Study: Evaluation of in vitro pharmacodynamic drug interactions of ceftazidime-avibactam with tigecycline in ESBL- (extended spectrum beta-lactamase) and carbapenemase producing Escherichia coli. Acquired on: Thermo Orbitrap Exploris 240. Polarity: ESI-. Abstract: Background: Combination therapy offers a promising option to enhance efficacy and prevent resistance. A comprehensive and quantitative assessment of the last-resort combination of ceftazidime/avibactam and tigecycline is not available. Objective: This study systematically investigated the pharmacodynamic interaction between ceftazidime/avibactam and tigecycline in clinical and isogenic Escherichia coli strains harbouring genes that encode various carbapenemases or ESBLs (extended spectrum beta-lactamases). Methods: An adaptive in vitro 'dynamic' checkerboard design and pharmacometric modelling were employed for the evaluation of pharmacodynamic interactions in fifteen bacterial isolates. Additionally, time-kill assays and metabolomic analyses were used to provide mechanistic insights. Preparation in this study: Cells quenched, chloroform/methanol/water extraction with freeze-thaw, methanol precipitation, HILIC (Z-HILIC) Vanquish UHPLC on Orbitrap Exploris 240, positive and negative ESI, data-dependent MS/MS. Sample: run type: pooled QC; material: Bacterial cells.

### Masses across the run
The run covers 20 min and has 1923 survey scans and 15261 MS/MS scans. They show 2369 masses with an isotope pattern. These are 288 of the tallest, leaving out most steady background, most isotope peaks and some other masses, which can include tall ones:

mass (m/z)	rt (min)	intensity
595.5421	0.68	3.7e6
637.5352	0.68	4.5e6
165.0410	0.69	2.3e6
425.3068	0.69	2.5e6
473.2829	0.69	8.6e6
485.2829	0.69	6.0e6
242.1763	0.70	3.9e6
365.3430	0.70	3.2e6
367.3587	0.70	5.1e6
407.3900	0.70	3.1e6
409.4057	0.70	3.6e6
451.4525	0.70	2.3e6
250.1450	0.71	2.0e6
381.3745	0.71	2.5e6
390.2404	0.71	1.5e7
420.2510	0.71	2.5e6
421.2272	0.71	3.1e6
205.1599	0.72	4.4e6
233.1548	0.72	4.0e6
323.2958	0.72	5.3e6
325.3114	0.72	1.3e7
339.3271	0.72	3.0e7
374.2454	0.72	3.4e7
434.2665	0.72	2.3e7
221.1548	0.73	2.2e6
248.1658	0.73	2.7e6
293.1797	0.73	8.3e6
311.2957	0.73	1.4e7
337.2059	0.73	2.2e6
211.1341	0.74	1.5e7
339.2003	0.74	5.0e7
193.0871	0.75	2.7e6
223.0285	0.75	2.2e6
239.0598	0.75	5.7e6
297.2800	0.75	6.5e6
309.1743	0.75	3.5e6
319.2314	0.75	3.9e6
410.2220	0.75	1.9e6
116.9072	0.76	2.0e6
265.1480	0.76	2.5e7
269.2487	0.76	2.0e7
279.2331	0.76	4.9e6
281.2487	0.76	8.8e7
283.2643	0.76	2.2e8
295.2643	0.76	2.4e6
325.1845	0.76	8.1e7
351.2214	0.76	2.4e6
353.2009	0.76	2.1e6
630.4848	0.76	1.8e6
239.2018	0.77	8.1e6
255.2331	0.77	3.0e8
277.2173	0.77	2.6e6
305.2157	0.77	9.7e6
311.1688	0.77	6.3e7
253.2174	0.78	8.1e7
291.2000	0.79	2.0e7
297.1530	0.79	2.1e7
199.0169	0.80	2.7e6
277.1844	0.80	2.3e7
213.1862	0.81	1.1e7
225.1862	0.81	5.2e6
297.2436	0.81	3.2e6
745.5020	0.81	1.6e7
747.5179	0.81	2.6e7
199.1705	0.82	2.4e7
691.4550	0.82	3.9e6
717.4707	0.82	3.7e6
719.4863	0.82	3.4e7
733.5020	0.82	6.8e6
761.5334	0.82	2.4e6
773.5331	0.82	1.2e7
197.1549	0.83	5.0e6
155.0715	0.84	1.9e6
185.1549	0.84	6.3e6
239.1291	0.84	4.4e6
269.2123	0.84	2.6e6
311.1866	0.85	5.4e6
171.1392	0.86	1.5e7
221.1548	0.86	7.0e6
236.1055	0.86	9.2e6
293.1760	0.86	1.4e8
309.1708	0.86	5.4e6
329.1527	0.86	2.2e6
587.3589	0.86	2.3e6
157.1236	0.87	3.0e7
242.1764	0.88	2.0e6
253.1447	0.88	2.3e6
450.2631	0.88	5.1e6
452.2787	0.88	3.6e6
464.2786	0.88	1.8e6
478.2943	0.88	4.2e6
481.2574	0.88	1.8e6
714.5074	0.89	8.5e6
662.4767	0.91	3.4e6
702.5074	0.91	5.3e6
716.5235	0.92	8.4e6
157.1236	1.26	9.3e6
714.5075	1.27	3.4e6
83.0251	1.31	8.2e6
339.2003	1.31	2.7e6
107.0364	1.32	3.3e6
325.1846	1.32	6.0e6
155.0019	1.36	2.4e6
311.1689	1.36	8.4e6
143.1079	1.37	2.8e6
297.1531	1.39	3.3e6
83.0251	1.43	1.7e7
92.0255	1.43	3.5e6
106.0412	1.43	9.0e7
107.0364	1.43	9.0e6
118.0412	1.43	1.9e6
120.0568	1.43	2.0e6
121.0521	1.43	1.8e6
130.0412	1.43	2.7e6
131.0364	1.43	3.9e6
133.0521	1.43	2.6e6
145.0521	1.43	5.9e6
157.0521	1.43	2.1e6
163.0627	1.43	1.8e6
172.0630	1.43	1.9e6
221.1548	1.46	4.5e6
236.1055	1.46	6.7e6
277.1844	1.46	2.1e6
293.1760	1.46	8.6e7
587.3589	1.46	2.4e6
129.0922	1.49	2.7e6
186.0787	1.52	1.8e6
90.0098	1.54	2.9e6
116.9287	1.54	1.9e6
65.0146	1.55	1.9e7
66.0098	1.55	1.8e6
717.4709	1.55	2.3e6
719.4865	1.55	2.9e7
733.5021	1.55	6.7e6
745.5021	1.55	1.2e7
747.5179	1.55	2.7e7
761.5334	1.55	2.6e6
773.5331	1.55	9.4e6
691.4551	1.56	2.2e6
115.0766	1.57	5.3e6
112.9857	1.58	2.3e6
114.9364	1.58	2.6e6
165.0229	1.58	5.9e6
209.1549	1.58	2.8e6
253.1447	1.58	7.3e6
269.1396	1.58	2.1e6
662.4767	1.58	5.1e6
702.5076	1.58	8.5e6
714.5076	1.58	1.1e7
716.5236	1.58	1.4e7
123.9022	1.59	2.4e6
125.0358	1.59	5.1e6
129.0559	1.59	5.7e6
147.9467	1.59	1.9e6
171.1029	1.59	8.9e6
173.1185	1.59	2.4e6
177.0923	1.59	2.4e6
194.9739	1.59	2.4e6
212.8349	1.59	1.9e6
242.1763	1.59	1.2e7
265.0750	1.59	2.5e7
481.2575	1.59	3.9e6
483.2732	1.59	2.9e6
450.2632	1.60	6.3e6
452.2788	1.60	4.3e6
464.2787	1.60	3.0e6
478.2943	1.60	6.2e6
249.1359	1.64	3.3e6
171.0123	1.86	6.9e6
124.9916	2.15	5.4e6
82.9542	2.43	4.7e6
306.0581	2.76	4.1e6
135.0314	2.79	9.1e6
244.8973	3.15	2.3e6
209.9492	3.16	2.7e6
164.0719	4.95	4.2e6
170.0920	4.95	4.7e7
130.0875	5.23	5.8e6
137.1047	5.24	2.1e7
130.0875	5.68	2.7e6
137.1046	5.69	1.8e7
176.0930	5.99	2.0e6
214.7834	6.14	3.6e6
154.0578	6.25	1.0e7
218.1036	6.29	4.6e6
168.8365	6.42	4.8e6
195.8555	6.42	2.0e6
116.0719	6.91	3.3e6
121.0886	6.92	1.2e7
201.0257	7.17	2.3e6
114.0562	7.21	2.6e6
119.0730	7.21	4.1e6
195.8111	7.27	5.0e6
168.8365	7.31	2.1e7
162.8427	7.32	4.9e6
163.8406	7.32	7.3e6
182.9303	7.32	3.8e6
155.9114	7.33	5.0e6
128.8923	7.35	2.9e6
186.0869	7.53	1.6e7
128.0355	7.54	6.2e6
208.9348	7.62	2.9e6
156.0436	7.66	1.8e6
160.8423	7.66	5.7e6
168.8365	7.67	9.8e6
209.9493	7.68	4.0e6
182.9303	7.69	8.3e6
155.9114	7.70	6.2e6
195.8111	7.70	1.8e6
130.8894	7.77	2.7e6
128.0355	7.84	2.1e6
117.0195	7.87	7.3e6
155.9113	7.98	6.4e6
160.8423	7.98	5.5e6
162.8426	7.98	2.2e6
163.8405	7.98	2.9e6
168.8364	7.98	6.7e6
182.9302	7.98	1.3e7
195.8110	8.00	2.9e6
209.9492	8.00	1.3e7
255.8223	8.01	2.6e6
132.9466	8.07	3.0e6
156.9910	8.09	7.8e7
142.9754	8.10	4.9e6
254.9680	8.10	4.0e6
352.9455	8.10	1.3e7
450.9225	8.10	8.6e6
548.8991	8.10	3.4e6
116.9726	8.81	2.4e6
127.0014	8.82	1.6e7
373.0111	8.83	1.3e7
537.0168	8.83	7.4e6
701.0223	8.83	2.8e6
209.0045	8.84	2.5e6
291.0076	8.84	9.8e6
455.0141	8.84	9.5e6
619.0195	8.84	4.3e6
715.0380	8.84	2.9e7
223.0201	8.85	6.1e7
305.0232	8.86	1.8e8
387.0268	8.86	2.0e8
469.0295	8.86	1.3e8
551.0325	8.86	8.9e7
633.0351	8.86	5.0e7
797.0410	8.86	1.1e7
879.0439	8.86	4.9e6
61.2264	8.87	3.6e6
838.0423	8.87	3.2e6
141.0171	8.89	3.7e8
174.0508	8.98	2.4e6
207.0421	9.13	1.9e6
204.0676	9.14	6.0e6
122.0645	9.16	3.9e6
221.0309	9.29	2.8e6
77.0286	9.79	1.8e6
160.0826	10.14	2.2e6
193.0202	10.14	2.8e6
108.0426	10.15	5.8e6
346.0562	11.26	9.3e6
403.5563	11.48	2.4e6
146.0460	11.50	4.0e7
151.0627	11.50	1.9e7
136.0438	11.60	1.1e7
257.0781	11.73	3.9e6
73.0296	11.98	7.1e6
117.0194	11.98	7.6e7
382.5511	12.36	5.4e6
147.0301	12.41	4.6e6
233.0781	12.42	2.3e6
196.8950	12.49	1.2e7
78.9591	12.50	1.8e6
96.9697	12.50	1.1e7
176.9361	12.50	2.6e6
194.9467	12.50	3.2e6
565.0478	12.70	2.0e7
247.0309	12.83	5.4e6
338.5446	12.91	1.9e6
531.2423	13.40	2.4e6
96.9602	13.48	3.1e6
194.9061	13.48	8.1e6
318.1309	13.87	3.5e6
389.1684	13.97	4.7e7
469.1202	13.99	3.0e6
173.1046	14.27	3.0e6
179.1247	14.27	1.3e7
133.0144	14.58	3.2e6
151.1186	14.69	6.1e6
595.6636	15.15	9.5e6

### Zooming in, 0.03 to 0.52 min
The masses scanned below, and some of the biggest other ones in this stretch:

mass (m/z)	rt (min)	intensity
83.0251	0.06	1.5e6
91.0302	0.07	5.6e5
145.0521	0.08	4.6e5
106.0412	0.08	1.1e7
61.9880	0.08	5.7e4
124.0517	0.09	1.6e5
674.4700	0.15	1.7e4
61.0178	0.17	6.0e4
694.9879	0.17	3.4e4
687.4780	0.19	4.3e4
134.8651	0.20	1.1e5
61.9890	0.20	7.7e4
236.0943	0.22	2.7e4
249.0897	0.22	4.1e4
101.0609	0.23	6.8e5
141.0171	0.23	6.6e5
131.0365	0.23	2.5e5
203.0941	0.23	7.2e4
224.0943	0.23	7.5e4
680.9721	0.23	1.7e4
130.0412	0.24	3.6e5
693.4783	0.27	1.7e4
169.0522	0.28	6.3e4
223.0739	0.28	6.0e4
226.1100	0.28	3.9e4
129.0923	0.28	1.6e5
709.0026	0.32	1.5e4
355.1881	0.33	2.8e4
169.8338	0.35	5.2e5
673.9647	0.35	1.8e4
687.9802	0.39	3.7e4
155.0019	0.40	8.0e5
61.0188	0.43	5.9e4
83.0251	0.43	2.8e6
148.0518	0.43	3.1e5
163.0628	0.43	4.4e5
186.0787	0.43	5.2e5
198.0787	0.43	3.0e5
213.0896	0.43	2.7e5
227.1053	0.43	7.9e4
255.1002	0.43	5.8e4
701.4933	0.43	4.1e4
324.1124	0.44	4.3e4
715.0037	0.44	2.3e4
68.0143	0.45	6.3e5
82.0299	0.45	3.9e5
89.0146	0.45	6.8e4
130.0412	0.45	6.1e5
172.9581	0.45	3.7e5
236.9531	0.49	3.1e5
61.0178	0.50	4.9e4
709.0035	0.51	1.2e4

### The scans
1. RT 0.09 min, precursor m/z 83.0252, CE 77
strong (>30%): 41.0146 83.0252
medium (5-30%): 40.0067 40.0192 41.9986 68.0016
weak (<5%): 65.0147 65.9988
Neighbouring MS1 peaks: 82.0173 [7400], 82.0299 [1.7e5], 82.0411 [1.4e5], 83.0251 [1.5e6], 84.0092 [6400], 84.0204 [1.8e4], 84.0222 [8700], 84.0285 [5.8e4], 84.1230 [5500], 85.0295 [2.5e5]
The ion is C3H3N2O-.
Peak assignments:
40.0192: C2H2N-
41.9986: CNO-
65.0147: C3HN2-
65.9988: C3NO-
68.0016: C2N2O-•
83.0252: C3H3N2O- precursor

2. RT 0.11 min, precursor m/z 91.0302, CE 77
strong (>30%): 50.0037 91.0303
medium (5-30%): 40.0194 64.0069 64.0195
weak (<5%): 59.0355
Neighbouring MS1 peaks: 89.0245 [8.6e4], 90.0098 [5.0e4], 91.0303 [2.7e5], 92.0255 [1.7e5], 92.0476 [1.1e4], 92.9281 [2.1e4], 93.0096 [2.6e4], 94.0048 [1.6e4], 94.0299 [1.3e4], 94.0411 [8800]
The ion is C5H3N2-.
Peak assignments:
50.0037: C3N-
64.0069: C3N2-•
64.0195: C4H2N-
91.0303: C5H3N2- precursor

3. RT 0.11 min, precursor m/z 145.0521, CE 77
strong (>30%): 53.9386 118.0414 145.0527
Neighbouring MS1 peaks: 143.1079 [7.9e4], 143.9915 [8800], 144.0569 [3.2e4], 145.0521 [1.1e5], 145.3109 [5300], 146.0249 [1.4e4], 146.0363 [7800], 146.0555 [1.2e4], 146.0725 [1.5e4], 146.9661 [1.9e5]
C7H5N4-; most likely C7H6N4 as [M-H]-. No structure assigned.
Peak assignments:
118.0414: C6H4N3-
145.0527: C7H5N4- precursor

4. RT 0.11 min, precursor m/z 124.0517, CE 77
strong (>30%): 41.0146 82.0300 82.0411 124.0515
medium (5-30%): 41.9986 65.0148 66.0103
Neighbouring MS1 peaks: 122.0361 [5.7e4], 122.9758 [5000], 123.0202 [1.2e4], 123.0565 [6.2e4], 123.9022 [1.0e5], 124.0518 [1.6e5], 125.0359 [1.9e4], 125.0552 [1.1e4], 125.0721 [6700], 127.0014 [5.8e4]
The ion is C5H6N3O-.
Peak assignments:
41.9986: CNO-
65.0148: C3HN2-
82.0300: C4H4NO-
82.0411: C3H4N3-
124.0515: C5H6N3O- precursor

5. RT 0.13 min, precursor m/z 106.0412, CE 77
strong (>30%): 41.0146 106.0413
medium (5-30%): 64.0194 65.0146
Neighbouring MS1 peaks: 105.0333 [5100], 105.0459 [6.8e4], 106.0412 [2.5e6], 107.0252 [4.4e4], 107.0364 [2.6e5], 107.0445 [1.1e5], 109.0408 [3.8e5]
C5H4N3-; most likely C5H5N3 as [M-H]-. No structure assigned.
Chance of each structure for C5H5N3 [M-H]-:
5-ethynyl-1H-imidazol-2-amine, C#Cc1cnc(N)[nH]1: 11%
CC(CC#N)=NC#N (in silico): 4%
something else: 85%
Peak assignments:
64.0194: C4H2N-
65.0146: C3HN2-
106.0413: C5H4N3- precursor

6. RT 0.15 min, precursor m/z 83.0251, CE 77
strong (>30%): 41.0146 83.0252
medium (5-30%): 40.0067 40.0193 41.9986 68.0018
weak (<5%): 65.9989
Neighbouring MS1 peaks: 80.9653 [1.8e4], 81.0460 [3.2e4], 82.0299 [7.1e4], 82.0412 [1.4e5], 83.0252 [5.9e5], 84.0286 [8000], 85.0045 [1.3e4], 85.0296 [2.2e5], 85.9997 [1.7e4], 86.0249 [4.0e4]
C3H3N2O-; most likely C3H4N2O as [M-H]-. No structure assigned.
Chance of each structure for C3H4N2O [M-H]-:
N-cyanoacetamide, CC(=O)NC#N: 25%
something else: 75%
Peak assignments:
40.0193: C2H2N-
41.9986: CNO-
65.9989: C3NO-
68.0018: C2N2O-•
83.0252: C3H3N2O- precursor

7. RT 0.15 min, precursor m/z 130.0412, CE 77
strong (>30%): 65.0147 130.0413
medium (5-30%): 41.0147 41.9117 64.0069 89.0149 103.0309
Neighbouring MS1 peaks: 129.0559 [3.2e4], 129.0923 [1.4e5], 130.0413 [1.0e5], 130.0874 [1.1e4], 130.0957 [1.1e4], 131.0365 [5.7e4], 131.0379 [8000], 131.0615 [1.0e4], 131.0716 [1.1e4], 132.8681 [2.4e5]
The ion is C7H4N3-.
Peak assignments:
64.0069: C3N2-•
65.0147: C3HN2-
130.0413: C7H4N3- precursor

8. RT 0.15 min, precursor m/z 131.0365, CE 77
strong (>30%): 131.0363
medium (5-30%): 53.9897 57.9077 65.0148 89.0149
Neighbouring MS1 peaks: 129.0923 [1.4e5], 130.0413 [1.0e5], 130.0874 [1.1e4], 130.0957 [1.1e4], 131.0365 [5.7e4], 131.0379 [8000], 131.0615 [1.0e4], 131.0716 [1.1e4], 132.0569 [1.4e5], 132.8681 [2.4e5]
The ion is C6H3N4-.
Peak assignments:
65.0148: C3HN2-
131.0363: C6H3N4- precursor

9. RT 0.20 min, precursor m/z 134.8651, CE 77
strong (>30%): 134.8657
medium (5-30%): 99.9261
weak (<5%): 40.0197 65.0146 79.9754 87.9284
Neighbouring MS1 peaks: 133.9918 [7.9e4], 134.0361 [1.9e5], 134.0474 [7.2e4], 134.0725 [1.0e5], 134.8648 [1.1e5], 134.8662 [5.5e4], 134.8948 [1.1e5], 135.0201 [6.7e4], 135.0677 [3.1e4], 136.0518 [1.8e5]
Reads as inorganic or metal-containing ion. The spectrum may be mixed.

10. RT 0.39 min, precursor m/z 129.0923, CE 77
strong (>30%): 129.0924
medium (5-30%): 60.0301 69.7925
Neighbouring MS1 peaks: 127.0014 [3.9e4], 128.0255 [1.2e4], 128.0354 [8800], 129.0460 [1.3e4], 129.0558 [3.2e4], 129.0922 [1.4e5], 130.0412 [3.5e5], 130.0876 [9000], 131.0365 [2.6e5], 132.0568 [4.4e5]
The ion is C7H13O2-. This scan alone may not settle the call.

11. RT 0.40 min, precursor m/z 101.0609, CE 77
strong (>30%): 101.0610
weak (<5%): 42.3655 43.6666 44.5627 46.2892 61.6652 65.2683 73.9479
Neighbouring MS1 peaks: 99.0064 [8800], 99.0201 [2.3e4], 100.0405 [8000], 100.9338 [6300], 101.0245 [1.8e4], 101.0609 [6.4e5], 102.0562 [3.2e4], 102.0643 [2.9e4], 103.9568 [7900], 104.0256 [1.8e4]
The ion is C5H9O2-. This scan alone may not settle the call.

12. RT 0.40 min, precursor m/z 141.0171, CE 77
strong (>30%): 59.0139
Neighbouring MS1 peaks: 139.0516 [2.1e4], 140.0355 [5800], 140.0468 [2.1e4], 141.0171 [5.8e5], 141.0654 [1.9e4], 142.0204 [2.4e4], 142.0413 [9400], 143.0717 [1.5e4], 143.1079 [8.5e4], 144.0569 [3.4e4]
Probably not a sample metabolite as such: salt cluster ion, C4H6O4Na-. This scan alone may not settle the call.

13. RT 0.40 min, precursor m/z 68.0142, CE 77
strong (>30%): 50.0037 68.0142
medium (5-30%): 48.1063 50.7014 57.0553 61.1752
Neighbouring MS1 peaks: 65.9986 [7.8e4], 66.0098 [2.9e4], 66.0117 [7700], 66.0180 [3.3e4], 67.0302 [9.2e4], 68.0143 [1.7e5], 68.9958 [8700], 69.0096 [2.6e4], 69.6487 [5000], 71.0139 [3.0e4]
C3H2NO-; most likely C3H3NO as [M-H]-. No structure assigned.
Peak assignments:
50.0037: C3N-
68.0142: C3H2NO- precursor

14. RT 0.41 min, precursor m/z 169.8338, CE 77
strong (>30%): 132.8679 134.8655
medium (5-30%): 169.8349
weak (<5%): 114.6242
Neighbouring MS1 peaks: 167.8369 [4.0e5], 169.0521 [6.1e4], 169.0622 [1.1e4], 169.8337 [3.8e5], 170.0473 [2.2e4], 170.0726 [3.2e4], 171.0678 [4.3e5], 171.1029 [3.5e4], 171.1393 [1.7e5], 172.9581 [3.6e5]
Reads as inorganic or metal-containing ion. This scan alone may not settle the call.

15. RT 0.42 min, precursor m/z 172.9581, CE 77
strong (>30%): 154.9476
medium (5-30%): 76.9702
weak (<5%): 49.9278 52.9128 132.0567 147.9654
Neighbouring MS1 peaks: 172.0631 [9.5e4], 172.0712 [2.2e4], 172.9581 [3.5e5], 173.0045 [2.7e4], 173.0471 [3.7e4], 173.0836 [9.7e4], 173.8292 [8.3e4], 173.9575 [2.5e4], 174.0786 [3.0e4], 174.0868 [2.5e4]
Tentative composition C2H5O5S2-. This scan alone may not settle the call.
Peak assignments:
76.9702: CHO2S-
154.9476: C2H3O4S2-

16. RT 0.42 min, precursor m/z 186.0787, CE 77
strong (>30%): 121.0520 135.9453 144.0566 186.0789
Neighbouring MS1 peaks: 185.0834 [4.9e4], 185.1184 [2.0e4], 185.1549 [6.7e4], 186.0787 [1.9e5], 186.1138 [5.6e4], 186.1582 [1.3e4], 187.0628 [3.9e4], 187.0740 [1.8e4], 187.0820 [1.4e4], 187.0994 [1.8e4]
C9H8N5-; most likely C9H9N5 as [M-H]-. No structure assigned.
Peak assignments:
121.0520: C5H5N4-
144.0566: C8H6N3-
186.0789: C9H8N5- precursor

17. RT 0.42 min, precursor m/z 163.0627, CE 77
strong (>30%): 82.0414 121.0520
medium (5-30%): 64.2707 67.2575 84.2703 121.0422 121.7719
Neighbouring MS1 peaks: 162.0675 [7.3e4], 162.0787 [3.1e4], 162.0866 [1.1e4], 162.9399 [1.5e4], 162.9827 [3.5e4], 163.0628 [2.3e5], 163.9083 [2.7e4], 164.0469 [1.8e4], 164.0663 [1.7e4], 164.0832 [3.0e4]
C7H7N4O-; most likely C7H8N4O as [M-H]-. No structure assigned.
Chance of each structure for C7H8N4O [M-H]-:
2,5-dimethyl-1H-[1,2,4]triazolo[1,5-a]pyrimidin-7-one, Cc1cc(=O)n2[nH]c(C)nc2n1: 5%
N-(4-cyano-1-methylpyrazol-5-yl)acetamide, CC(=O)Nc1c(C#N)cnn1C: 4%
CC(=O)Nc1cc(C)nn1C#N (in silico): 3%
something else: 88%
Peak assignments:
82.0414: C3H4N3-
121.0520: C5H5N4-

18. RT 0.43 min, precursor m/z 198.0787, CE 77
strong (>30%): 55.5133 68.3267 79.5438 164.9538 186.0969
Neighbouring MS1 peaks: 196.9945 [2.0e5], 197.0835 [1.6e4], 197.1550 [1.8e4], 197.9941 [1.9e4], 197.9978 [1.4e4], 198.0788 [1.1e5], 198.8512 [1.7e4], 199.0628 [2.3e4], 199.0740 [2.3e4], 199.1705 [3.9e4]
The ion is C10H8N5-. This scan alone may not settle the call. Some main peaks are unassigned, so the spectrum may be mixed.

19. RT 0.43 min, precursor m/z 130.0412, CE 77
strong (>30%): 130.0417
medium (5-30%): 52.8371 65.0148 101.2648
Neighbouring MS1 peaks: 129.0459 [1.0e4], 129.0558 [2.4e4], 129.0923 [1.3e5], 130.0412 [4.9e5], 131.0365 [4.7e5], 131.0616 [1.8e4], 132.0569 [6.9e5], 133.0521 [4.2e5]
The ion is C7H4N3-. This scan alone may not settle the call.

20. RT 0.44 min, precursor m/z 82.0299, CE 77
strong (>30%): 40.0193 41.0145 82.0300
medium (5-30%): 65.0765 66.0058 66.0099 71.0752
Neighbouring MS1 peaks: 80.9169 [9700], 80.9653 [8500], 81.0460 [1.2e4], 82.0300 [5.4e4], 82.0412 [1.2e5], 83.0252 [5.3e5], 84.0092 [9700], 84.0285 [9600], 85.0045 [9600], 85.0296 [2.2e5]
Tentative composition C4H4NO-. This scan alone may not settle the call. The spectrum may be mixed.

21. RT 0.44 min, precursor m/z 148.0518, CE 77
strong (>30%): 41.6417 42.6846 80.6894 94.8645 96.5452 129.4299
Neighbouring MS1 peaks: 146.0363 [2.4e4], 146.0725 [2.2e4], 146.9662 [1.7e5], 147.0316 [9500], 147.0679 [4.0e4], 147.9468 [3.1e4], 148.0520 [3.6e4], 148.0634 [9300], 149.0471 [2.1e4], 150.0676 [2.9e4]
The ion is C7H6N3O-. This scan alone may not settle the call. Some main peaks are unassigned, so the spectrum may be mixed. The spectrum may be mixed.

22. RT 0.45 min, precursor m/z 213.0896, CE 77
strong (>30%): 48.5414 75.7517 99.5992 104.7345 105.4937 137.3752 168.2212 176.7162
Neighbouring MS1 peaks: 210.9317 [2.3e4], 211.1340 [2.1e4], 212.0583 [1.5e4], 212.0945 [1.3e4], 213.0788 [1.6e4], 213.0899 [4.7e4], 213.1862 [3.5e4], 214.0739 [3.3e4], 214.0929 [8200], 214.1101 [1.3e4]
The ion is C10H9N6-. This scan alone may not settle the call. Some main peaks are unassigned, so the spectrum may be mixed. The spectrum may be mixed.

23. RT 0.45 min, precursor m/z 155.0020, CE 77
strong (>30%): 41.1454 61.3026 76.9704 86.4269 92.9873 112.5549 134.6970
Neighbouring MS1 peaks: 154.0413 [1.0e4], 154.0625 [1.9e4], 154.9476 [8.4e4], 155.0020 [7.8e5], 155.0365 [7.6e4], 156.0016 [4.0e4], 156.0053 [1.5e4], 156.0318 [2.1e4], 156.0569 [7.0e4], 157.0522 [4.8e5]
Tentative composition C3H7O5S-. This scan alone may not settle the call.

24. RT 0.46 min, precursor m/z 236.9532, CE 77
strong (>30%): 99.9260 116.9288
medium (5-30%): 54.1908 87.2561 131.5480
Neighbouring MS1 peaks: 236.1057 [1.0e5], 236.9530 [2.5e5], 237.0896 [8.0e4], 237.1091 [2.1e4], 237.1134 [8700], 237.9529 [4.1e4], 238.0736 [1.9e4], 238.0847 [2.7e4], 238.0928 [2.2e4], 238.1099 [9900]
Reads as inorganic or metal-containing ion. This scan alone may not settle the call.

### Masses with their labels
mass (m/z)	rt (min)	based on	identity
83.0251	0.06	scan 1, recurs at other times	C3H3N2O- (perhaps background, or a peak's tail)
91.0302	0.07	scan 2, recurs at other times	C5H3N2- (perhaps background, or a peak's tail)
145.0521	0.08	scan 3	probably C7H6N4 [M-H]-
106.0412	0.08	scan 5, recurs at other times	probably C5H5N3 [M-H]- (perhaps background, or a peak's tail)
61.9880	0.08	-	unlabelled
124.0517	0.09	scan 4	C5H6N3O-
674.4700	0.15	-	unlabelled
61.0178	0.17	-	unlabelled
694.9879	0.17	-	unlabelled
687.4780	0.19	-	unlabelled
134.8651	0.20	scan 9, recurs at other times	probably an inorganic or metal-containing ion (perhaps background, or a peak's tail)
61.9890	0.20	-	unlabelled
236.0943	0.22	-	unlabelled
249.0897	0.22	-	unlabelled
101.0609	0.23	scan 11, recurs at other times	probably C5H9O2- (perhaps background, or a peak's tail)
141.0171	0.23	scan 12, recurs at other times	probably a salt cluster ion (perhaps background, or a peak's tail)
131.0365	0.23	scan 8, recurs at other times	C6H3N4- (perhaps background, or a peak's tail)
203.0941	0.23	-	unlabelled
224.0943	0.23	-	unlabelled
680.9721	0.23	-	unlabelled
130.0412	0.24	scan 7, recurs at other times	C7H4N3- (perhaps background, or a peak's tail)
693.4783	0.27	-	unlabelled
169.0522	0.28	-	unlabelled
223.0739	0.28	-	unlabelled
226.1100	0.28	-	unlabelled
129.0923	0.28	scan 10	probably C7H13O2-
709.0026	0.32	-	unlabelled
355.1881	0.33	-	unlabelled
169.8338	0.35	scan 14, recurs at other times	probably an inorganic or metal-containing ion (perhaps background, or a peak's tail)
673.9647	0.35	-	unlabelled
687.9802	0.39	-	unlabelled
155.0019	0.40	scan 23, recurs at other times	tentatively C3H7O5S- (perhaps background, or a peak's tail)
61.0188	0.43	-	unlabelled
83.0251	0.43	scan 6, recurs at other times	probably C3H4N2O [M-H]- (perhaps background, or a peak's tail)
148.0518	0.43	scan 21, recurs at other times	probably C7H6N3O- (the spectrum may be mixed) (perhaps background, or a peak's tail)
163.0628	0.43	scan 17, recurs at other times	probably C7H8N4O [M-H]- (perhaps background, or a peak's tail)
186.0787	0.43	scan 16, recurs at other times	probably C9H9N5 [M-H]- (perhaps background, or a peak's tail)
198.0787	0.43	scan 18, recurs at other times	probably C10H8N5- (the spectrum may be mixed) (perhaps background, or a peak's tail)
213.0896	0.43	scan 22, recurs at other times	probably C10H9N6- (the spectrum may be mixed) (perhaps background, or a peak's tail)
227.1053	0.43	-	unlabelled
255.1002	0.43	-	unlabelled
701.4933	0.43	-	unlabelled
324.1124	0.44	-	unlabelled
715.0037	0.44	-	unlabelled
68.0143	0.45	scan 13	probably C3H3NO [M-H]-
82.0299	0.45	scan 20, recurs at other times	tentatively C4H4NO- (the spectrum may be mixed) (perhaps background, or a peak's tail)
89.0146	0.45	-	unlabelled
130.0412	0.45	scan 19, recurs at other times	probably C7H4N3- (perhaps background, or a peak's tail)
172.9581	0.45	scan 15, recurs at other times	tentatively C2H5O5S2- (perhaps background, or a peak's tail)
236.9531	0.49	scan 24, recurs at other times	probably an inorganic or metal-containing ion (perhaps background, or a peak's tail)
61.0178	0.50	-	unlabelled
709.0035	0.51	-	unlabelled